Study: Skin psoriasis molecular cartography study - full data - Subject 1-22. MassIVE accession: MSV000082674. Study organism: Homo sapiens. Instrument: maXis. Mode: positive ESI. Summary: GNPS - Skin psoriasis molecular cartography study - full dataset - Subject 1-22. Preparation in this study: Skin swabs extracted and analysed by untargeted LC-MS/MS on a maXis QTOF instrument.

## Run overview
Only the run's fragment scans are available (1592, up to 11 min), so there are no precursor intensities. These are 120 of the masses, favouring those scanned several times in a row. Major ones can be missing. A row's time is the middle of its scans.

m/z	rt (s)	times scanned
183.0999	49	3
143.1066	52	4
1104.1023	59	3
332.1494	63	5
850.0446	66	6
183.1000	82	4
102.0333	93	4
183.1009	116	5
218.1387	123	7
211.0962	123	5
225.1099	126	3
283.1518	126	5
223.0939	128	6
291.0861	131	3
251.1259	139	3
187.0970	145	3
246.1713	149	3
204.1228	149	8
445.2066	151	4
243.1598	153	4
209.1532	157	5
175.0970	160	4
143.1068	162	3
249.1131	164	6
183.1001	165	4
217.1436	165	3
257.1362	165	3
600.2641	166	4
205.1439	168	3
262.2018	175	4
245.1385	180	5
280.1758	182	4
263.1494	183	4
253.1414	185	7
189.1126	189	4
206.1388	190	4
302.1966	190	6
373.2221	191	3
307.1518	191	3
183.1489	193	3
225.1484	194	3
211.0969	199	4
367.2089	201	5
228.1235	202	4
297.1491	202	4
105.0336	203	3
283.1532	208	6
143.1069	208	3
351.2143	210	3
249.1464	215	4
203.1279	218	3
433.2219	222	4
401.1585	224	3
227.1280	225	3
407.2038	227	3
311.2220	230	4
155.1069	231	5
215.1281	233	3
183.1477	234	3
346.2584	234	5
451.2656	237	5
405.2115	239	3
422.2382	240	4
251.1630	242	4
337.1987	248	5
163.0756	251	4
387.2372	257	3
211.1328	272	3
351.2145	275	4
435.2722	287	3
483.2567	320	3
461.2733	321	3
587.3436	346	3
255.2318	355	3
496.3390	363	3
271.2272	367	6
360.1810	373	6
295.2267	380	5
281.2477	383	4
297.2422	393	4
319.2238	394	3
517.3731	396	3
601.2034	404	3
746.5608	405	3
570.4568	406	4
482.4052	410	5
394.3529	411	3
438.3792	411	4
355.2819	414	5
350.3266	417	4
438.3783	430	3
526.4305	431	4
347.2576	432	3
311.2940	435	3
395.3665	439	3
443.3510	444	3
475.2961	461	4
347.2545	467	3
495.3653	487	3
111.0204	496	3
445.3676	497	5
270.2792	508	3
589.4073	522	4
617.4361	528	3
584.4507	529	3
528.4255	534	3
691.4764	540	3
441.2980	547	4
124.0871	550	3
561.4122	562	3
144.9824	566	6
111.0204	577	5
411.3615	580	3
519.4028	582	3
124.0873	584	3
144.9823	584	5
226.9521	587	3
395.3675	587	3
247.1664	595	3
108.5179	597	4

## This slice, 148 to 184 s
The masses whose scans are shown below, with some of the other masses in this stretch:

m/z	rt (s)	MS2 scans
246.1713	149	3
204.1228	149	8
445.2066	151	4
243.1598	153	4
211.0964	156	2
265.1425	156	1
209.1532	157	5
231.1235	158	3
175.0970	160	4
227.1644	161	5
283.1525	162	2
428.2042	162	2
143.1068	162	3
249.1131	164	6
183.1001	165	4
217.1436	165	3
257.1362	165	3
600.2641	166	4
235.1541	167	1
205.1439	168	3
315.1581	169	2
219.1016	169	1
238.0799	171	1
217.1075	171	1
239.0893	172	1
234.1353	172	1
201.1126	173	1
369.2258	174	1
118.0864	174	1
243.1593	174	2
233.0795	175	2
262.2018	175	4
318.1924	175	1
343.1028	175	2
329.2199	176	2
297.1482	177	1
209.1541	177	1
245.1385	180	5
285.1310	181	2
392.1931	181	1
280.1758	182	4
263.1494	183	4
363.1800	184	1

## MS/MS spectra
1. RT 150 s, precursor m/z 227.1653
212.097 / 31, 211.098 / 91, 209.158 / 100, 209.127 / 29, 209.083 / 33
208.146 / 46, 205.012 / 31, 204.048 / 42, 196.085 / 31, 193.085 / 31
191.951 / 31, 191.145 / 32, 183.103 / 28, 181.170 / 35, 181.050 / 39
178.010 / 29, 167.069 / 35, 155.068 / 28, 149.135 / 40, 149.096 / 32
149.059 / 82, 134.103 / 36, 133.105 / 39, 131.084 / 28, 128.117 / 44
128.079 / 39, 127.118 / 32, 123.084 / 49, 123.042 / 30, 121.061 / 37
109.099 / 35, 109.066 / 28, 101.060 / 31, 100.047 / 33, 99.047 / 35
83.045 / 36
Tentative composition C13H23O3+. This scan alone may not settle the call. Some main peaks are unassigned, so the spectrum may be mixed.

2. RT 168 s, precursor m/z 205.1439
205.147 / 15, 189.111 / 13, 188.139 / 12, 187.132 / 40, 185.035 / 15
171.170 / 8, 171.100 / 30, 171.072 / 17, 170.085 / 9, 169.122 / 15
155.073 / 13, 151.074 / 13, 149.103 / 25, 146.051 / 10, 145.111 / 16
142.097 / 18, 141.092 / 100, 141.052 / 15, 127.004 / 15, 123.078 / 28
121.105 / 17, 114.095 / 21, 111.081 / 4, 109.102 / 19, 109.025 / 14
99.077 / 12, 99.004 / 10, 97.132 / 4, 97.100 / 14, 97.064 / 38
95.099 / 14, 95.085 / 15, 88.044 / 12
Ion formula C10H21O4+; adduct and structure open. Some main peaks are unassigned, so the spectrum may be mixed.

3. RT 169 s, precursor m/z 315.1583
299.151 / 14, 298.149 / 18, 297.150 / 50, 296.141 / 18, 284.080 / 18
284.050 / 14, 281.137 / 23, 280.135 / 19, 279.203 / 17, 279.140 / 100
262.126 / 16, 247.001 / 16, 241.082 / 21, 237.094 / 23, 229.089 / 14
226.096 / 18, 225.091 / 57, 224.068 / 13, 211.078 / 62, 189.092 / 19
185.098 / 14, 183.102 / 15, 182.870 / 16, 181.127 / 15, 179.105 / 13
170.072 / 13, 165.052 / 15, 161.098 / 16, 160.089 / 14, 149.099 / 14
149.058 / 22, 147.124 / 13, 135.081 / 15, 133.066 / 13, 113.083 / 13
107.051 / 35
Ion C19H23O4+, likely [M+H]+ of C19H22O4; structure open. Some main peaks are unassigned, so the spectrum may be mixed.

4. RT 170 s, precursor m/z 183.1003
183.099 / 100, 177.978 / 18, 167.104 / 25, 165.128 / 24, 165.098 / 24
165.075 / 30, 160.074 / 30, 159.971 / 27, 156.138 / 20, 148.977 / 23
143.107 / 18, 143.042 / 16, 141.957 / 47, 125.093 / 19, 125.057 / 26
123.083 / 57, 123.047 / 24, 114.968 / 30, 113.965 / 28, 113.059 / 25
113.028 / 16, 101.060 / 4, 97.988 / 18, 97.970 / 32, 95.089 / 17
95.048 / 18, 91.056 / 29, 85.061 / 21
Fragments with one fitting formula: 143.107 C8H15O2+.

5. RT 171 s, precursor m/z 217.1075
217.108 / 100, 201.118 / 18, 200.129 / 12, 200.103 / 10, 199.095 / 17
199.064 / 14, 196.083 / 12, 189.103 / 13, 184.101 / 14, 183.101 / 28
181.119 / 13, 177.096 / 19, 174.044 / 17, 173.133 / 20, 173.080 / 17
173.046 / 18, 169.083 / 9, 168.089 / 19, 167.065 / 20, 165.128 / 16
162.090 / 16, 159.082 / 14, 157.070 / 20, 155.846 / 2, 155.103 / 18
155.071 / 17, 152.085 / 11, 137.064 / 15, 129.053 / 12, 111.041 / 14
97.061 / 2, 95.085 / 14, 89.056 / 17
Ion formula C10H17O5+; adduct and structure open. This scan alone may not settle the call. Some main peaks are unassigned, so the spectrum may be mixed.

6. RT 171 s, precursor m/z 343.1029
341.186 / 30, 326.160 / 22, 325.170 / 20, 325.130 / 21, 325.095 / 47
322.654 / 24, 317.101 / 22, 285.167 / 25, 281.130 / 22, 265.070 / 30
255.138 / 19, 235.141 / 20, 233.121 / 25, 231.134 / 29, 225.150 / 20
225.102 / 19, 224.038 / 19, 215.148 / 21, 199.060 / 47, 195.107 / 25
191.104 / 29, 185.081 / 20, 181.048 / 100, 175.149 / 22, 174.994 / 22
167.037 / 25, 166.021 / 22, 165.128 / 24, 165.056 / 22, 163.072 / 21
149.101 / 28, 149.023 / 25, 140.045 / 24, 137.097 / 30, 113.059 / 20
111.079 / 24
Tentative composition C15H19O9+. Some main peaks are unassigned, so the spectrum may be mixed.

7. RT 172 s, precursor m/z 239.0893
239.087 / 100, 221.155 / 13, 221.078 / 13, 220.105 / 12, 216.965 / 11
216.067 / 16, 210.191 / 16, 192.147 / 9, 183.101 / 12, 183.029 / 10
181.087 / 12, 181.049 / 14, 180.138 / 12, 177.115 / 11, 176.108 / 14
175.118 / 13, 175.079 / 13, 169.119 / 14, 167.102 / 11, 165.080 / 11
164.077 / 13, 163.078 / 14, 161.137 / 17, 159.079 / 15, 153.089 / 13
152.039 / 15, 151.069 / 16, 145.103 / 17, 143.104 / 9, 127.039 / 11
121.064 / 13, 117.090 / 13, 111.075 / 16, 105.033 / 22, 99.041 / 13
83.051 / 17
Ion formula C10H16NaO5+; adduct and structure open. This ion alone may not settle the call. Some main peaks are unassigned, so the spectrum may be mixed.

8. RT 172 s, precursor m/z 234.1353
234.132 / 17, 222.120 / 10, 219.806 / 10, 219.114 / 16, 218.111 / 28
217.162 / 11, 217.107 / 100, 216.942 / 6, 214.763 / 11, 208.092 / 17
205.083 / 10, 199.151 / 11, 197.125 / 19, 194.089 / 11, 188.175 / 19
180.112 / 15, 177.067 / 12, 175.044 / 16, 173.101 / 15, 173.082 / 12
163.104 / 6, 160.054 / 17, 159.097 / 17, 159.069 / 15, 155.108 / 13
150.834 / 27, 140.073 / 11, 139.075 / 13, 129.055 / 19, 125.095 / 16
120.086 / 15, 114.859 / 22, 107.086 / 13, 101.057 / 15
Ion formula C10H20NO5+; adduct and structure open. This scan alone may not settle the call.

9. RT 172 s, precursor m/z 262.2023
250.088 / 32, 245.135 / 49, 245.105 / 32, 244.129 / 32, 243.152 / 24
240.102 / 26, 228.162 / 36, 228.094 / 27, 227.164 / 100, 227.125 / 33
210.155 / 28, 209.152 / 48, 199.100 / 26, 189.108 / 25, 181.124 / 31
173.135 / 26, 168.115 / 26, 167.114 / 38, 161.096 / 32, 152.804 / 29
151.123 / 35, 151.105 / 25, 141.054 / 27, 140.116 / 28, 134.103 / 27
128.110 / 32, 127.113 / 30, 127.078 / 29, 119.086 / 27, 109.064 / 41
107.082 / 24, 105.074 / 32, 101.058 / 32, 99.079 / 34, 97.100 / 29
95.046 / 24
Tentative composition C13H28NO4+. Some main peaks are unassigned, so the spectrum may be mixed.

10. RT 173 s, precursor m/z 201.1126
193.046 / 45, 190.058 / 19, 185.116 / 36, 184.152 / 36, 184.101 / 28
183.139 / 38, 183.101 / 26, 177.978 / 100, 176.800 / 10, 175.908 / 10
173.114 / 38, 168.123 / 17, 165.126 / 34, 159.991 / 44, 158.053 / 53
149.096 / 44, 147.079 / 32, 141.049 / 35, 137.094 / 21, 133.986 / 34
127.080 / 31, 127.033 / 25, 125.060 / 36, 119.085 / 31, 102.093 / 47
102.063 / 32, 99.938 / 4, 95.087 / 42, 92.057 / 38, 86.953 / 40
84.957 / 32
Tentative composition C10H17O4+. This ion alone may not settle the call. Some main peaks are unassigned, so the spectrum may be mixed.

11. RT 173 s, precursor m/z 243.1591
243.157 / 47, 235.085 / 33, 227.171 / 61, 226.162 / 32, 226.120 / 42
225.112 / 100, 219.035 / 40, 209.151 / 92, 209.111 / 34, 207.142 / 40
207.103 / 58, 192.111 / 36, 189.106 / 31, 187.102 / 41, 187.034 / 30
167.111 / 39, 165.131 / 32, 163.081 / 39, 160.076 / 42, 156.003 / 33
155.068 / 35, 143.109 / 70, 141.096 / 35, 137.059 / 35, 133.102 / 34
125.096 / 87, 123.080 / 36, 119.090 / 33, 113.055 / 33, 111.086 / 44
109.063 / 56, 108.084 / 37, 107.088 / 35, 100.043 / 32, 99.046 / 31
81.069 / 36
Ion formula C13H23O4+; adduct and structure open. This scan alone may not settle the call. Some main peaks are unassigned, so the spectrum may be mixed.

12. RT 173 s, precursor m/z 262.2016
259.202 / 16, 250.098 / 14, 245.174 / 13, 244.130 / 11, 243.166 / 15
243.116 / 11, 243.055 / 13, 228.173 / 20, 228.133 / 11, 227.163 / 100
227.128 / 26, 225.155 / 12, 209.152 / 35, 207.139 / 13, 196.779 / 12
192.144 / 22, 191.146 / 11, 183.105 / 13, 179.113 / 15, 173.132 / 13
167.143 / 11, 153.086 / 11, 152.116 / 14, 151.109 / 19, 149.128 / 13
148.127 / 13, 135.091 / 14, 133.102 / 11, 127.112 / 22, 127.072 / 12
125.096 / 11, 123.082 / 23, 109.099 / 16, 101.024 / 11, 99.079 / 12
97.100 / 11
Tentative composition C13H28NO4+. Some main peaks are unassigned, so the spectrum may be mixed.

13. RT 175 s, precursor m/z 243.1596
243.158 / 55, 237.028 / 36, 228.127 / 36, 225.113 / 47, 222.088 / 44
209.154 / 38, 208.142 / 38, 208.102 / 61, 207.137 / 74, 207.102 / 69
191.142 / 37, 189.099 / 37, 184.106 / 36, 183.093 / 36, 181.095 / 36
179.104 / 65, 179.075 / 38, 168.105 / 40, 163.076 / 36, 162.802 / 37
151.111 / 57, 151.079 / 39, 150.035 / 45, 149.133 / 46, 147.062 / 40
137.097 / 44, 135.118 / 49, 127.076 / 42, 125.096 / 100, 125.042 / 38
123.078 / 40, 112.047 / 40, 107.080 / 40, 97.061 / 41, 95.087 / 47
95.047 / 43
Tentative composition C13H23O4+. This scan alone may not settle the call. Some main peaks are unassigned, so the spectrum may be mixed.

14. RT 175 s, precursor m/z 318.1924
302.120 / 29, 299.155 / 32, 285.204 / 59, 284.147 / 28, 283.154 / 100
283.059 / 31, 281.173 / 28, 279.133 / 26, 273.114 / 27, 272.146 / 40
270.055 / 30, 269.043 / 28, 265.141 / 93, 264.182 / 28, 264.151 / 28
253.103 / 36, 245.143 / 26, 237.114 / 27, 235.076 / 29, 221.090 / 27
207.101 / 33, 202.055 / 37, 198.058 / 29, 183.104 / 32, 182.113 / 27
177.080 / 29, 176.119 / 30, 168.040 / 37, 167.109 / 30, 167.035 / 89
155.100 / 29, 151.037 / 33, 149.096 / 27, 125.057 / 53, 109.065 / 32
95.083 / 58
Tentative composition C15H28NO6+. This spectrum alone may not be enough to confirm it. Some main peaks are unassigned, so the spectrum may be mixed.

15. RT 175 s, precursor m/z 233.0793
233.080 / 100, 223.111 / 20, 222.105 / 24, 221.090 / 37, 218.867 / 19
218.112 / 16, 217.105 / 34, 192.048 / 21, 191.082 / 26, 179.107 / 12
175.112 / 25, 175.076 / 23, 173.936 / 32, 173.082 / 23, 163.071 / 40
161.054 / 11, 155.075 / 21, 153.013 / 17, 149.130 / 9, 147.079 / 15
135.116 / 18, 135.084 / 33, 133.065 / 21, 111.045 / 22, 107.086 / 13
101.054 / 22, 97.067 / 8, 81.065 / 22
Tentative composition C11H14NaO4+. This scan alone may not settle the call. Some main peaks are unassigned, so the spectrum may be mixed.

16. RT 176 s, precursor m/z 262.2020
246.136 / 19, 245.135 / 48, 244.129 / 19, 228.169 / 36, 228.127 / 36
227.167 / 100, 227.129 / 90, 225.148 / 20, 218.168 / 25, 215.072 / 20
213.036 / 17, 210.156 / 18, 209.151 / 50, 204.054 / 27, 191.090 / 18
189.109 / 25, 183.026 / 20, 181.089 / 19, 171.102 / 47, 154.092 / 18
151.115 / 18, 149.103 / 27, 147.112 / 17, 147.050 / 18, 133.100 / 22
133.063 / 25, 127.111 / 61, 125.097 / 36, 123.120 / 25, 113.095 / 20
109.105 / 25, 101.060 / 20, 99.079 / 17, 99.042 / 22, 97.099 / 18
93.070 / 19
Tentative composition C13H28NO4+. This scan alone may not settle the call. Some main peaks are unassigned, so the spectrum may be mixed.

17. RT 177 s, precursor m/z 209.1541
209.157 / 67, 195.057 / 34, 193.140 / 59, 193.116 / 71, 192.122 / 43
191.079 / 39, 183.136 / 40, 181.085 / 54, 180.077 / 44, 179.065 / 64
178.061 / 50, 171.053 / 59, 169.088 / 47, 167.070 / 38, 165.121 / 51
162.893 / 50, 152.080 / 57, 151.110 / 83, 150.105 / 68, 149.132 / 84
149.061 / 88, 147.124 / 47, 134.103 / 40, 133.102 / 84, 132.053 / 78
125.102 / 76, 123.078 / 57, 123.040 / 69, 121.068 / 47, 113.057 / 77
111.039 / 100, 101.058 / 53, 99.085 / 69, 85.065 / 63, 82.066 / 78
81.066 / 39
Tentative composition C13H21O2+. Some main peaks are unassigned, so the spectrum may be mixed.

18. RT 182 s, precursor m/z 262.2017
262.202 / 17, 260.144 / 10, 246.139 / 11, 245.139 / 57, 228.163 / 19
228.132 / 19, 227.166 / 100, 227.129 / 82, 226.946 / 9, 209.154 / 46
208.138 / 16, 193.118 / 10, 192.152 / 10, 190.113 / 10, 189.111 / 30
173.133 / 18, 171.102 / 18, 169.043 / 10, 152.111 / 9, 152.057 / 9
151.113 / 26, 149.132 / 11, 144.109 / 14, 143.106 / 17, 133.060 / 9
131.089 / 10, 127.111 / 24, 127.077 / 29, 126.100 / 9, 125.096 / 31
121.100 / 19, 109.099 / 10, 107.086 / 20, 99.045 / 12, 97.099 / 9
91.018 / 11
Tentative composition C13H28NO4+.

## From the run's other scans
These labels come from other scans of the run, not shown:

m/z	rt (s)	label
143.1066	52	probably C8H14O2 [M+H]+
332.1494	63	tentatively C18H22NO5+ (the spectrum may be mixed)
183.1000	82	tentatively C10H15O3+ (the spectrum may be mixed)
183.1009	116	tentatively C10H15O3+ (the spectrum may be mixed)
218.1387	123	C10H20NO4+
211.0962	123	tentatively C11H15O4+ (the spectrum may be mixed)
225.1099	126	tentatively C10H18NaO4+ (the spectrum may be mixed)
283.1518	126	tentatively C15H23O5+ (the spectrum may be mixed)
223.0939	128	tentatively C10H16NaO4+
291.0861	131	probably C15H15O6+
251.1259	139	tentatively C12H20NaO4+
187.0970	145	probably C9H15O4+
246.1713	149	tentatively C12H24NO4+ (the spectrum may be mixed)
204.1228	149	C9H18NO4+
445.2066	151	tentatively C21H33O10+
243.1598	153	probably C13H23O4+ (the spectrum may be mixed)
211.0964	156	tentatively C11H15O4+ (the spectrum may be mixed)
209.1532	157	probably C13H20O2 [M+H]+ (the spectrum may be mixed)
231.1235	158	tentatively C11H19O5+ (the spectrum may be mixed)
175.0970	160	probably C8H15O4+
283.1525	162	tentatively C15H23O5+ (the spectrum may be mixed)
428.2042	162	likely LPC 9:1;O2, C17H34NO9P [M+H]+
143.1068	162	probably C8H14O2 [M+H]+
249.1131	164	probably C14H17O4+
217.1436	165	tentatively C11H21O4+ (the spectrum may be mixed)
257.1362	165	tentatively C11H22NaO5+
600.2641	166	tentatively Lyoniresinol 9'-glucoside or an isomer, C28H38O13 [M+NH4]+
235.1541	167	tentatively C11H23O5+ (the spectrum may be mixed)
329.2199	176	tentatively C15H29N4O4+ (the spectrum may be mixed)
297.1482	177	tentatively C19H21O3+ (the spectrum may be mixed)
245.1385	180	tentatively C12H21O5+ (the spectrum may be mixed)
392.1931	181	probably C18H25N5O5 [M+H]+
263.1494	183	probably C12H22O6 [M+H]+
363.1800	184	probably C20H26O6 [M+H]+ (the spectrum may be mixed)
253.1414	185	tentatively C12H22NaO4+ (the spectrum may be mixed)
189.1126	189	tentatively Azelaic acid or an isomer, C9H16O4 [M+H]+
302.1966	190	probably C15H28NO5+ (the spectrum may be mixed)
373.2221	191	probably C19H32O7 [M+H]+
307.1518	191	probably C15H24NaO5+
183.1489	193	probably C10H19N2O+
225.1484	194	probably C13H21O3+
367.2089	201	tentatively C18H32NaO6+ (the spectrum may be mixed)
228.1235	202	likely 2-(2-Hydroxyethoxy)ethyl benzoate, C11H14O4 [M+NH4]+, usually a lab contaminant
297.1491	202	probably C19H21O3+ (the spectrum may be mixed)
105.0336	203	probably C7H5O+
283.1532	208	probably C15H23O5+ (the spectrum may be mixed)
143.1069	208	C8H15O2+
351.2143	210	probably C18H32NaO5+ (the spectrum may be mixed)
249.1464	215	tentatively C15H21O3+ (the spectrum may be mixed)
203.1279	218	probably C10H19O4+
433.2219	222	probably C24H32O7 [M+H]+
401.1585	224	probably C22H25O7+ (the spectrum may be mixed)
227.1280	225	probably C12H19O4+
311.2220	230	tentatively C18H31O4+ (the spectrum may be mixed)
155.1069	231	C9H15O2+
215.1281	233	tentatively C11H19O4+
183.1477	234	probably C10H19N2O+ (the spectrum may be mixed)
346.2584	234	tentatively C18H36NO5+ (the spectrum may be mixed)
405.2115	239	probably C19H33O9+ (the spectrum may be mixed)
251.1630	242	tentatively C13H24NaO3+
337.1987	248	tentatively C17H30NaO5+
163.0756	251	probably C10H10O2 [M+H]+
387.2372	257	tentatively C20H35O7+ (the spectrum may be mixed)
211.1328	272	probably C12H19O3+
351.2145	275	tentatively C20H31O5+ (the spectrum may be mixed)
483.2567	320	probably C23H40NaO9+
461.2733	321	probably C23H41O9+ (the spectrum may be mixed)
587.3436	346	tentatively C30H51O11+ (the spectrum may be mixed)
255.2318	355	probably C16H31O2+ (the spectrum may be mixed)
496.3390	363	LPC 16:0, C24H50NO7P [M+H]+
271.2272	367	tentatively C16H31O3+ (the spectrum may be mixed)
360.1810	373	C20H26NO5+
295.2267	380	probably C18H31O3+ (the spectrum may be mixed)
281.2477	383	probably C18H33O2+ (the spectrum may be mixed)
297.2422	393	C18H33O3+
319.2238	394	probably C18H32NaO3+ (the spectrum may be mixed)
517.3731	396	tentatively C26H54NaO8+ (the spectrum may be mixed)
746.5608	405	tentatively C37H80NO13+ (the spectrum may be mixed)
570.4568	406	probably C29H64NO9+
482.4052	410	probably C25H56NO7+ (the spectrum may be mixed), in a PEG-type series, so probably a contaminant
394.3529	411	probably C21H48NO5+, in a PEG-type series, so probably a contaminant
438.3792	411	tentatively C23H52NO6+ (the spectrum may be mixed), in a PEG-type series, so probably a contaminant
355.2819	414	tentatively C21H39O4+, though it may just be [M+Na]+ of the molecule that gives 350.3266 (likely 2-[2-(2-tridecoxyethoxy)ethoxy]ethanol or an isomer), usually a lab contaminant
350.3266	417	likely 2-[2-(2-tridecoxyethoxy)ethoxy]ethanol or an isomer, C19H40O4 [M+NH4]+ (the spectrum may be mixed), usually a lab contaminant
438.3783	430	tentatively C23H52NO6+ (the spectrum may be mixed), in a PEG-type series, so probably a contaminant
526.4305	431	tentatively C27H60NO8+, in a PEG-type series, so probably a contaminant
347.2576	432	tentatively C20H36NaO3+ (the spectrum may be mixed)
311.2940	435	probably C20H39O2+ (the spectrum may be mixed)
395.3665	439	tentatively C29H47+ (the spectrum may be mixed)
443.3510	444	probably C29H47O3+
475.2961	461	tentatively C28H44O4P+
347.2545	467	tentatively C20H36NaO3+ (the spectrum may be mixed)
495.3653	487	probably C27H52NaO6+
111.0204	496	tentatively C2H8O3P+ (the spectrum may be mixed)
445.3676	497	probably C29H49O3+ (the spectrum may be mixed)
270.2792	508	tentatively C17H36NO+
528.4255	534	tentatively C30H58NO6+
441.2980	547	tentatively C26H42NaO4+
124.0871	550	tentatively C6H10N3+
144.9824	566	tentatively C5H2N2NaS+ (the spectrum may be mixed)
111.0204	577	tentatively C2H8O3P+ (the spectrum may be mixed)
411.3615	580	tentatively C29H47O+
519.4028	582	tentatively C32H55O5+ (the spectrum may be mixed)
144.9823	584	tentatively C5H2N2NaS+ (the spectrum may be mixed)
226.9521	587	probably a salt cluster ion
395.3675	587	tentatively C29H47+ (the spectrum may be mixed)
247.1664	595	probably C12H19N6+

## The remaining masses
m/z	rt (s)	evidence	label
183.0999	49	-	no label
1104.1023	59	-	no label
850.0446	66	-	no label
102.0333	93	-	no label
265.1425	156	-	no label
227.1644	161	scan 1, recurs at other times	tentatively C13H23O3+ (the spectrum may be mixed) (perhaps background, or a peak's tail)
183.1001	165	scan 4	no label
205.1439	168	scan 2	probably C10H21O4+ (the spectrum may be mixed)
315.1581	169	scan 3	probably C19H22O4 [M+H]+ (the spectrum may be mixed)
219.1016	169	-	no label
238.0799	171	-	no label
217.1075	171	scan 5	probably C10H17O5+ (the spectrum may be mixed)
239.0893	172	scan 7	probably C10H16NaO5+ (the spectrum may be mixed)
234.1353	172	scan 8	probably C10H20NO5+
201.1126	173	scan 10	tentatively C10H17O4+ (the spectrum may be mixed)
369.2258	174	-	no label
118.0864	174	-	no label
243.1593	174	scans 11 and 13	probably C13H23O4+ (the spectrum may be mixed)
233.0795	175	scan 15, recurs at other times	tentatively C11H14NaO4+ (the spectrum may be mixed) (perhaps background, or a peak's tail)
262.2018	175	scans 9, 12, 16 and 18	tentatively C13H28NO4+ (the spectrum may be mixed)
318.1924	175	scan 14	tentatively C15H28NO6+ (the spectrum may be mixed)
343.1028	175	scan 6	tentatively C15H19O9+ (the spectrum may be mixed)
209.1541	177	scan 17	tentatively C13H21O2+ (the spectrum may be mixed)
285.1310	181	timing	probably [M+Na]+ of the molecule that gives 263.1494 (C12H22O6)
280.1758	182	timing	probably [M+NH4]+ of the molecule that gives 263.1494 (C12H22O6)
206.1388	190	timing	probably [M+NH4]+ of the molecule that gives 189.1126 (tentatively Azelaic acid or an isomer)
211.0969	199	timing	probably [M+H]+ of the molecule that gives 228.1235 (likely 2-(2-Hydroxyethoxy)ethyl benzoate), usually a lab contaminant
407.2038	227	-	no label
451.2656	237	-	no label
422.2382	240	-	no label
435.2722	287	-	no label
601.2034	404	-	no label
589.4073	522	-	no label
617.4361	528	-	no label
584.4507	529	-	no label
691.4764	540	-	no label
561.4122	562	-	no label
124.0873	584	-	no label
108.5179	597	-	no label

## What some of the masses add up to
- At 183 s, 3 masses probably come from one molecule, C12H22O6: 263.1494 [M+H]+, 285.1310 [M+Na]+ and 280.1758 [M+NH4]+.
- At 189 s, 2 masses probably come from one molecule, tentatively Azelaic acid or an isomer (C9H16O4): 189.1126 [M+H]+ and 206.1388 [M+NH4]+.
- At 202 s, 2 masses probably come from one molecule, likely 2-(2-Hydroxyethoxy)ethyl benzoate (C11H14O4), usually a lab contaminant: 228.1235 [M+NH4]+ and 211.0969 [M+H]+.